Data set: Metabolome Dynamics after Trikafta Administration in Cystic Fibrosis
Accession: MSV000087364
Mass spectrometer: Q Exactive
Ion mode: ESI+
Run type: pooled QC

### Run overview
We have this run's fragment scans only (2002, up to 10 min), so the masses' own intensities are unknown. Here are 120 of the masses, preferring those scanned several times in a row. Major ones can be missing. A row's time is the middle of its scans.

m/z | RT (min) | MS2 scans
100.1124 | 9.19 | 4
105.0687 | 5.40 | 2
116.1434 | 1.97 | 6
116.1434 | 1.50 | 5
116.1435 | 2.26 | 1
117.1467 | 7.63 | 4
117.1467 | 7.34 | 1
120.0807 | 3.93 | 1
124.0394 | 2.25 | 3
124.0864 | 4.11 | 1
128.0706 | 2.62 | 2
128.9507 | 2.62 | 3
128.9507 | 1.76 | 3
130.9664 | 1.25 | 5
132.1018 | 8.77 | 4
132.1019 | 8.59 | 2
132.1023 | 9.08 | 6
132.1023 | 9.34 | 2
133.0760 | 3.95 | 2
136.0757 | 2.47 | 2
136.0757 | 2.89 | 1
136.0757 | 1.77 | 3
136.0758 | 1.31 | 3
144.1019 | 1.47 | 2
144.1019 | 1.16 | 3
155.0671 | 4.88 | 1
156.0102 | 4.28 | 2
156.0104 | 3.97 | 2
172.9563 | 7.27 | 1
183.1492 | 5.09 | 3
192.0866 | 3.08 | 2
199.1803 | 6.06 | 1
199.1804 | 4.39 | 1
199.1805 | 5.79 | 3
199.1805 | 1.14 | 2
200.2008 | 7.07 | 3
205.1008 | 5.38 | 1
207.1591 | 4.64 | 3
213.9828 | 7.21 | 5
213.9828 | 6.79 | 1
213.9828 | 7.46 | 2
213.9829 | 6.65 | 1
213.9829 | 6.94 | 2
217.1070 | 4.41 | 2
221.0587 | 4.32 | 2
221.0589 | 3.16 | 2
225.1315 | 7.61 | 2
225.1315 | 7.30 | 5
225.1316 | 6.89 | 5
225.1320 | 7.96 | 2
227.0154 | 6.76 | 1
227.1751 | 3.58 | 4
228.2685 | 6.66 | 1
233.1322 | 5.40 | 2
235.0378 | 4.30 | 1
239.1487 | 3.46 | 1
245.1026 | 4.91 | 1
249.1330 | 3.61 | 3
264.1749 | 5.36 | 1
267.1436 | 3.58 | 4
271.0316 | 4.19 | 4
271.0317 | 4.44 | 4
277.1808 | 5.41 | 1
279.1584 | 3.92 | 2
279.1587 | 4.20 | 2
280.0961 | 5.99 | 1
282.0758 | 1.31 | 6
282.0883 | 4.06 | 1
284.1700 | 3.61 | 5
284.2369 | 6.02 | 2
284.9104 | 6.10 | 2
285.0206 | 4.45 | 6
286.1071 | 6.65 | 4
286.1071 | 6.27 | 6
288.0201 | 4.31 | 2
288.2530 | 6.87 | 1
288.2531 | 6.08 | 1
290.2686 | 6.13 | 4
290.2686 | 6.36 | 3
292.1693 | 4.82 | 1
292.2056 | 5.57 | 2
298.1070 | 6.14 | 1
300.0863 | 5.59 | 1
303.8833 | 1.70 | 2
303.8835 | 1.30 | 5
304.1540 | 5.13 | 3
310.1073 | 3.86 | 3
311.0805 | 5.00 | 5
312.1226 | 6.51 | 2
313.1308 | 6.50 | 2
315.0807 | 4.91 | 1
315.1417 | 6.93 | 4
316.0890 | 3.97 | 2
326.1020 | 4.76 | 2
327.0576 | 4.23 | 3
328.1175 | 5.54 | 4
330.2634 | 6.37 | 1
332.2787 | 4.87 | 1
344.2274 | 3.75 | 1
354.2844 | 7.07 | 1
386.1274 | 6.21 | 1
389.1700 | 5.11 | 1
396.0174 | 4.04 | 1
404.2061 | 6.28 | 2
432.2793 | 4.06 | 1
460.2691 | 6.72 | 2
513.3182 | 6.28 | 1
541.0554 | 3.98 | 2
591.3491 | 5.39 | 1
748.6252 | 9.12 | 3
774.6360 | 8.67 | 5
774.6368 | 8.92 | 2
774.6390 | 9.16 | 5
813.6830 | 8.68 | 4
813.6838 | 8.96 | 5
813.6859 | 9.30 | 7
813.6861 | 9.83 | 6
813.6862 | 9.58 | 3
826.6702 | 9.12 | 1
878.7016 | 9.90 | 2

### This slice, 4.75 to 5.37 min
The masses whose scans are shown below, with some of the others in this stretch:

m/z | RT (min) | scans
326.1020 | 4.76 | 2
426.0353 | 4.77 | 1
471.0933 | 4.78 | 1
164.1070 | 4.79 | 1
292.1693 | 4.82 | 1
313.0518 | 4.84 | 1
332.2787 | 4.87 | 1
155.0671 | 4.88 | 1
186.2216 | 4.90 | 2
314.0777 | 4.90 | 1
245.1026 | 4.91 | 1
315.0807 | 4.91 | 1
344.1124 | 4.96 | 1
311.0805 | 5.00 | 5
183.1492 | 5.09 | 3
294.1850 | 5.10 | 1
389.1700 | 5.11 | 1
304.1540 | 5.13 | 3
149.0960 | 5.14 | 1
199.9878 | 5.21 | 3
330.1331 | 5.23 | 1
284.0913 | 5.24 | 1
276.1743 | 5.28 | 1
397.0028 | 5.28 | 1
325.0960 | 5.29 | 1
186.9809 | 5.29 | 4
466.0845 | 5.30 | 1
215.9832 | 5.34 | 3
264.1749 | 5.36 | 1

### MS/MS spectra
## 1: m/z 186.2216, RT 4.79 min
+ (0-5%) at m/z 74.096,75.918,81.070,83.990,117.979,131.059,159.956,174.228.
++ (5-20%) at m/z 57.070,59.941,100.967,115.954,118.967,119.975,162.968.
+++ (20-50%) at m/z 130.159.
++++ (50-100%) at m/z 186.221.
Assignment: Ion formula C12H28N+; adduct and structure open.

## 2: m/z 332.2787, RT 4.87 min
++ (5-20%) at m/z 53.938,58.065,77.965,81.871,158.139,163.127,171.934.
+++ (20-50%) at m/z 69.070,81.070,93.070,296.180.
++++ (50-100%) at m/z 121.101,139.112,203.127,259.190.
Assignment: [M+NH4]+ of C18H34O4, probably Dibutyl sebacate, CCCCOC(=O)CCCCCCCCC(=O)OCCCC. Estimated probability 0.89.
Possible structures for C18H34O4 [M+NH4]+ (probability):
- 0.89 Dibutyl sebacate, CCCCOC(=O)CCCCCCCCC(=O)OCCCC
- 0.11 none of these
Peaks:
- 259.190 = C14H27O4+ (C4H11N lost)
- 203.127 = C10H19O4+
- 139.112 = C9H15O+
- 121.101 = C9H13+
- 93.070 = C7H9+
- 81.070 = C6H9+
- 69.070 = C5H9+

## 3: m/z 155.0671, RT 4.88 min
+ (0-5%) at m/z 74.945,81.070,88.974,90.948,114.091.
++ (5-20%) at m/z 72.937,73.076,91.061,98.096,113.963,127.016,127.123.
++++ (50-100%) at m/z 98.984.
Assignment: No confident match or formula.

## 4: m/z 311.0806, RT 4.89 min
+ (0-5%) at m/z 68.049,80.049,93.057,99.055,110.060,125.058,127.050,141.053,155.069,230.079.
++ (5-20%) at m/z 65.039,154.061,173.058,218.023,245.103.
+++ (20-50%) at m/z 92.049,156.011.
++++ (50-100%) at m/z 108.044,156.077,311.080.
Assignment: Neutral formula C12H14N4O4S ([M+H]+); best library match Sulfadimethoxine, SMILES c1cc(S(=O)(=O)Nc2cc(OC)nc(OC)n2)ccc1N.
Peaks:
- 311.080 = C12H15N4O4S+ (precursor)
- 245.103 = C12H13N4O2+ (H2O2S lost)
- 218.023 = C6H8N3O4S+ (C6H7N lost)
- 173.058 = C9H7N3O+•
- 156.077 = C6H10N3O2+
- 156.011 = C6H6NO2S+
- 154.061 = C6H8N3O2+
- 127.050 = C5H7N2O2+
- 110.060 = C6H8NO+
- 108.044 = C6H6NO+
- 99.055 = C4H7N2O+
- 92.049 = C6H6N+
- 80.049 = C5H6N+
- 68.049 = C4H6N+
- 65.039 = C5H5+

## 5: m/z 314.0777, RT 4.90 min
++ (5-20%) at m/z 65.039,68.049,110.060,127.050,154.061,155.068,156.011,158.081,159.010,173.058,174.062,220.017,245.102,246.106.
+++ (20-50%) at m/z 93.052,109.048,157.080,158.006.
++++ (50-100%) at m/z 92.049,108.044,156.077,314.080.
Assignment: Low-mass fragments fit 156.077 C6H10N3O2+, 127.050 C5H7N2O2+, 110.060 C6H8NO+, 108.044 C6H6NO+, 92.049 C6H6N+, 68.049 C4H6N+, 65.039 C5H5+.

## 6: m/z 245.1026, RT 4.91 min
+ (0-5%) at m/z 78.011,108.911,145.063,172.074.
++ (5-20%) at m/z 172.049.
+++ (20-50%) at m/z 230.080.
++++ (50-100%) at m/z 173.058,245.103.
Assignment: Likely formula C12H12N4O2 ([M+H]+, ion C12H13N4O2+). Estimated probability 0.89.
Peaks:
- 245.103 = C12H13N4O2+ (precursor)
- 230.080 = C11H10N4O2+•
- 173.058 = C9H7N3O+•

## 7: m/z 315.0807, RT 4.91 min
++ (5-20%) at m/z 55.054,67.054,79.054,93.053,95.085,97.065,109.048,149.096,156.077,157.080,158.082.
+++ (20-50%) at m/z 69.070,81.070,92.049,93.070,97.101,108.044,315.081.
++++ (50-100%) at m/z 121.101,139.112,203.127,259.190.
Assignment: Low-mass fragments fit 158.082 C7H12NO3+, 156.077 C6H10N3O2+, 149.096 C10H13O+, 108.044 C6H6NO+, 97.101 C7H13+, 97.065 C6H9O+, 95.085 C7H11+, 93.070 C7H9+, 92.049 C6H6N+, 81.070 C6H9+, 79.054 C6H7+, 69.070 C5H9+, 67.054 C5H7+, 55.054 C4H7+.

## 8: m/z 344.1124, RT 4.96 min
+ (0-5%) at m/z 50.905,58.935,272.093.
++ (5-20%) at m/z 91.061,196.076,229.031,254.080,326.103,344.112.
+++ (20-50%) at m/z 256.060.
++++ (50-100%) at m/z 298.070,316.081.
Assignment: Ion C18H18NO6+; neutral C18H17NO6, RDBE 11; structure open.
Peaks:
- 344.112 = C18H18NO6+ (precursor)
- 316.081 = C16H14NO6+ (C2H4 lost)
- 298.070 = C16H12NO5+ (C2H6O lost)
- 256.060 = C14H10NO4+ (C4H8O2 lost)
- 254.080 = C15H12NO3+ (C3H6O3 lost)
- 196.076 = C13H10NO+

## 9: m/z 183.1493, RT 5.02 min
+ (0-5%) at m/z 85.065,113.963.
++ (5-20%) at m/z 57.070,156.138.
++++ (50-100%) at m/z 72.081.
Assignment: Likely formula C10H18N2O ([M+H]+, ion C10H19N2O+). Estimated probability 0.97.
Peaks:
- 156.138 = C9H18NO+ (HCN lost)
- 72.081 = C4H10N+
- 57.070 = C4H9+

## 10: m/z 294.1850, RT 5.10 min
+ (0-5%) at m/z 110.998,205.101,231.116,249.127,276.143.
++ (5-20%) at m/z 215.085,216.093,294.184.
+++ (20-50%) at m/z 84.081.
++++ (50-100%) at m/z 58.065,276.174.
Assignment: [M+H]+ of C20H23NO; best candidate, uncertain: E-10-Hydroxyamitriptyline, CN(C)CCC=C1c2ccccc2CC(O)c2ccccc21. Estimated probability 0.70.
Possible structures for C20H23NO [M+H]+ (probability):
- 0.70 E-10-Hydroxyamitriptyline, CN(C)CCC=C1c2ccccc2CC(O)c2ccccc21
- 0.07 CN(C)CCCC1(O)c2ccccc2C=Cc2ccccc21
- 0.23 none of these
Peaks:
- 294.184 = C20H24NO+ (precursor)
- 276.174 = C20H22N+ (H2O lost)
- 231.116 = C18H15+
- 216.093 = C17H12+•
- 84.081 = C5H10N+
- 58.065 = C3H8N+

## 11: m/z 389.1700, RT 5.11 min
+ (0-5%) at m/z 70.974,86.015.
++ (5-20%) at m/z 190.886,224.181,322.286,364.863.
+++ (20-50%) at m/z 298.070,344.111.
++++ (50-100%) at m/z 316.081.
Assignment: Ion formula probably C20H25N2O6+. Estimated probability 0.55.
Peaks:
- 344.111 = C18H18NO6+ (C2H7N lost)
- 316.081 = C16H14NO6+ (C4H11N lost)

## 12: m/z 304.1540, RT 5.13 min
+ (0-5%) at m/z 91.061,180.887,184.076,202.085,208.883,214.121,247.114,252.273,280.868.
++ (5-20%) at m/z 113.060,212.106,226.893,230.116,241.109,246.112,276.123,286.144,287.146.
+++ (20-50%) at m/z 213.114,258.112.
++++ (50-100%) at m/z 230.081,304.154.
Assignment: Likely formula C17H21NO4 ([M+H]+, ion C17H22NO4+). Estimated probability 0.93.
Peaks:
- 304.154 = C17H22NO4+ (precursor)
- 286.144 = C17H20NO3+ (H2O lost)
- 276.123 = C15H18NO4+ (C2H4 lost)
- 258.112 = C15H16NO3+ (C2H6O lost)
- 246.112 = C14H16NO3+ (C3H6O lost)
- 230.081 = C13H12NO3+ (C4H10O lost)
- 213.114 = C14H15NO+•
- 212.106 = C14H14NO+ (C3H8O3 lost)
- 202.085 = C12H12NO2+
- 113.060 = C6H9O2+

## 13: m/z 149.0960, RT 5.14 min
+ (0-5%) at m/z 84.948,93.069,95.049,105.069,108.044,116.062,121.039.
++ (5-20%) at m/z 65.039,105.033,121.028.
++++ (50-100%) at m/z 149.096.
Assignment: Ion formula C10H13O+; adduct and structure open. Estimated probability 0.98.
Possible structures (probability):
- 0.12 4-butoxyphenol, CCCCOc1ccc(O)cc1 as [M+H-H2O]+
- 0.04 Cuminaldehyde, CC(C)c1ccc(C=O)cc1 as [M+H]+
- 0.84 none of these
Peaks:
- 149.096 = C10H13O+ (precursor)
- 116.062 = C9H8+•
- 105.069 = C8H9+ (C2H4O lost)
- 105.033 = C7H5O+ (C3H8 lost)
- 95.049 = C6H7O+ (C4H6 lost)
- 93.069 = C7H9+ (C3H4O lost)
- 65.039 = C5H5+ (C5H8O lost)

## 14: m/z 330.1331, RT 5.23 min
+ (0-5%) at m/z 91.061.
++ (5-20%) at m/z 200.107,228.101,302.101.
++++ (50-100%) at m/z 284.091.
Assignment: Likely formula C18H19NO5 ([M+H]+, ion C18H20NO5+). Estimated probability 0.98.
Peaks:
- 302.101 = C16H16NO5+ (C2H4 lost)
- 284.091 = C16H14NO4+ (C2H6O lost)
- 228.101 = C14H14NO2+
- 200.107 = C13H14NO+

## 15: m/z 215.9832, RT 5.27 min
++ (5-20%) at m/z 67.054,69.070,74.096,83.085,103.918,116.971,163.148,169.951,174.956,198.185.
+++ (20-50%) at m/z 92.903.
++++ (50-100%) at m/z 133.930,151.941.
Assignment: Likely inorganic or metal-containing ion. Estimated probability 0.80.

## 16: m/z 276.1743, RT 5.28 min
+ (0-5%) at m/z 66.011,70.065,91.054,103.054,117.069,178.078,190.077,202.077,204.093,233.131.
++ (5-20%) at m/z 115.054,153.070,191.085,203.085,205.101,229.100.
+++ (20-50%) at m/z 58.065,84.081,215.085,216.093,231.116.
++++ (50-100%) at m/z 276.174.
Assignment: cyclobenzaprine, C20H21N, [M+H]+, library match (level 2). SMILES C1(=CCCN(C)C)c2ccccc2C=Cc2ccccc21 A positional isomer or stereoisomer could give the same spectrum.
Peaks:
- 276.174 = C20H22N+ (precursor)
- 231.116 = C18H15+ (C2H7N lost)
- 216.093 = C17H12+•
- 205.101 = C16H13+ (C4H9N lost)
- 203.085 = C16H11+ (C4H11N lost)
- 191.085 = C15H11+ (C5H11N lost)
- 153.070 = C12H9+
- 117.069 = C9H9+
- 115.054 = C9H7+
- 103.054 = C8H7+
- 91.054 = C7H7+ benzyl/tropylium
- 84.081 = C5H10N+
- 58.065 = C3H8N+ dimethyliminium

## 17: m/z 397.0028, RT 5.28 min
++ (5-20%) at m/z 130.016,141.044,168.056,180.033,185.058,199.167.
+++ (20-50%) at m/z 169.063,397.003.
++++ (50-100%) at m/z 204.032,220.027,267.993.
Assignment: Likely formula C14H10Cl2N6O2S ([M+H]+, ion C14H11Cl2N6O2S+). Estimated probability 0.76.
Peaks:
- 397.003 = C14H11Cl2N6O2S+ (precursor)
- 220.027 = C10H7ClN3O+
- 180.033 = C6H6N5S+
- 130.016 = C4H5ClN3+

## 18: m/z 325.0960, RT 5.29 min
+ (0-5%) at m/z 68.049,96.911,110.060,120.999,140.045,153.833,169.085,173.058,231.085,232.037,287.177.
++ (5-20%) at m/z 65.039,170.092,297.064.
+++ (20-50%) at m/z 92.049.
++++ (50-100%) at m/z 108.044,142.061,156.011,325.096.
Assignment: Level 3: related to the [M+H]+ ion of sulfacytine, CCn1ccc(NS(=O)(=O)c2ccc(N)cc2)nc1=O, with +CH2O (+30.0106 Da). Likely C13H16N4O4S, observed as [M+H]+. The formula is firmer than the structure.
Peaks:
- 325.096 = C13H17N4O4S+ (precursor)
- 170.092 = C7H12N3O2+
- 156.011 = C6H6NO2S+
- 142.061 = C5H8N3O2+
- 110.060 = C6H8NO+
- 108.044 = C6H6NO+
- 92.049 = C6H6N+
- 68.049 = C4H6N+
- 65.039 = C5H5+

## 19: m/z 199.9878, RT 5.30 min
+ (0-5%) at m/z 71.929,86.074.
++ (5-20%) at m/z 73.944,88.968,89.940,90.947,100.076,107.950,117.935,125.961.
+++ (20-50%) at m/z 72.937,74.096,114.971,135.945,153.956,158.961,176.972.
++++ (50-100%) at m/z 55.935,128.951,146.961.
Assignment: Likely inorganic or metal-containing ion. Estimated probability 0.80.

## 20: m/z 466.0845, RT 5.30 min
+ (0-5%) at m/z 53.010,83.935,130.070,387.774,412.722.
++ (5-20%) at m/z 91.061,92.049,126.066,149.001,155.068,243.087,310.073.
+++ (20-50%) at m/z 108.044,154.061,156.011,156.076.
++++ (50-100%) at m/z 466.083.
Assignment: [M+H]+ of C18H19N5O6S2; best candidate, uncertain: COc1cc(NS(=O)(=O)c2ccc(NS(=O)(=O)c3ccc(N)cc3)cc2)nc(OC)n1. Estimated probability 0.61.
Possible structures for C18H19N5O6S2 [M+H]+ (probability):
- 0.61 COc1cc(NS(=O)(=O)c2ccc(NS(=O)(=O)c3ccc(N)cc3)cc2)nc(OC)n1
- 0.08 COc1ncnc(NS(=O)(=O)c2ccc(NS(=O)(=O)c3ccc(N)cc3)cc2)c1OC
- 0.31 none of these
Peaks:
- 466.083 = C18H20N5O6S2+ (precursor)
- 156.076 = C6H10N3O2+
- 156.011 = C6H6NO2S+
- 155.068 = C6H9N3O2+•
- 154.061 = C6H8N3O2+
- 149.001 = C3H5N2O3S+
- 126.066 = C5H8N3O+
- 108.044 = C6H6NO+
- 92.049 = C6H6N+

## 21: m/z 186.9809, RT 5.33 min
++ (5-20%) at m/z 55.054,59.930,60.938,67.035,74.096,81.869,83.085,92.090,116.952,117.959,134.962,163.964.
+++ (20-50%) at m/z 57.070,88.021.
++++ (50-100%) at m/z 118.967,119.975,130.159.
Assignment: Likely inorganic or metal-containing ion. Estimated probability 0.80.

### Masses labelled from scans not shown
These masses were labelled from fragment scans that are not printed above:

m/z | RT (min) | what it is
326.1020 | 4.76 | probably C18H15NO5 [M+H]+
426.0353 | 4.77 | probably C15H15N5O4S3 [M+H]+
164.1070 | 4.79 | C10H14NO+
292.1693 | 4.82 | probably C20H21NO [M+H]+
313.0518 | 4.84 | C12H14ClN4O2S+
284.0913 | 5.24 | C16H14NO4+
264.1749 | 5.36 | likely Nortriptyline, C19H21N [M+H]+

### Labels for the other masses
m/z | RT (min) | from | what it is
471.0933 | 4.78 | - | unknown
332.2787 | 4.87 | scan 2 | likely Dibutyl sebacate, C18H34O4 [M+NH4]+, usually a lab contaminant
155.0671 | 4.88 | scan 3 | unknown
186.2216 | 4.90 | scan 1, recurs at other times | probably C12H28N+ (perhaps background, or a peak's tail)
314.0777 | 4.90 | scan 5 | unknown
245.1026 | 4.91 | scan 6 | probably C12H12N4O2 [M+H]+
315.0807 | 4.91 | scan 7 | unknown
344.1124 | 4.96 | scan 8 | C18H18NO6+
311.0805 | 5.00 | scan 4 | putatively Sulfadimethoxine, C12H14N4O4S [M+H]+, often an added standard
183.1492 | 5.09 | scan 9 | probably C10H18N2O [M+H]+
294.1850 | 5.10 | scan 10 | tentatively E-10-Hydroxyamitriptyline, C20H23NO [M+H]+
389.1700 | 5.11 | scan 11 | tentatively C20H25N2O6+
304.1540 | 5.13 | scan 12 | probably C17H21NO4 [M+H]+
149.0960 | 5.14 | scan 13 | C10H13O+
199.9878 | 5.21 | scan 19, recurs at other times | probably an inorganic or metal-containing ion (perhaps background, or a peak's tail)
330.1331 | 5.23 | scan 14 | probably C18H19NO5 [M+H]+
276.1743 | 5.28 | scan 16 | putatively cyclobenzaprine, C20H21N [M+H]+
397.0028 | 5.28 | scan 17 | probably C14H10Cl2N6O2S [M+H]+
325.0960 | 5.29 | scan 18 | probably C13H16N4O4S [M+H]+
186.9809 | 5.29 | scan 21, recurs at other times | probably an inorganic or metal-containing ion (perhaps background, or a peak's tail)
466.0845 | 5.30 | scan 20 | tentatively COc1cc(NS(=O)(=O)c2ccc(NS(=O)(=O)c3ccc(N)cc3)cc2)nc(OC)n1, C18H19N5O6S2 [M+H]+, often an added standard
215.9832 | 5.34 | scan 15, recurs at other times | probably an inorganic or metal-containing ion (perhaps background, or a peak's tail)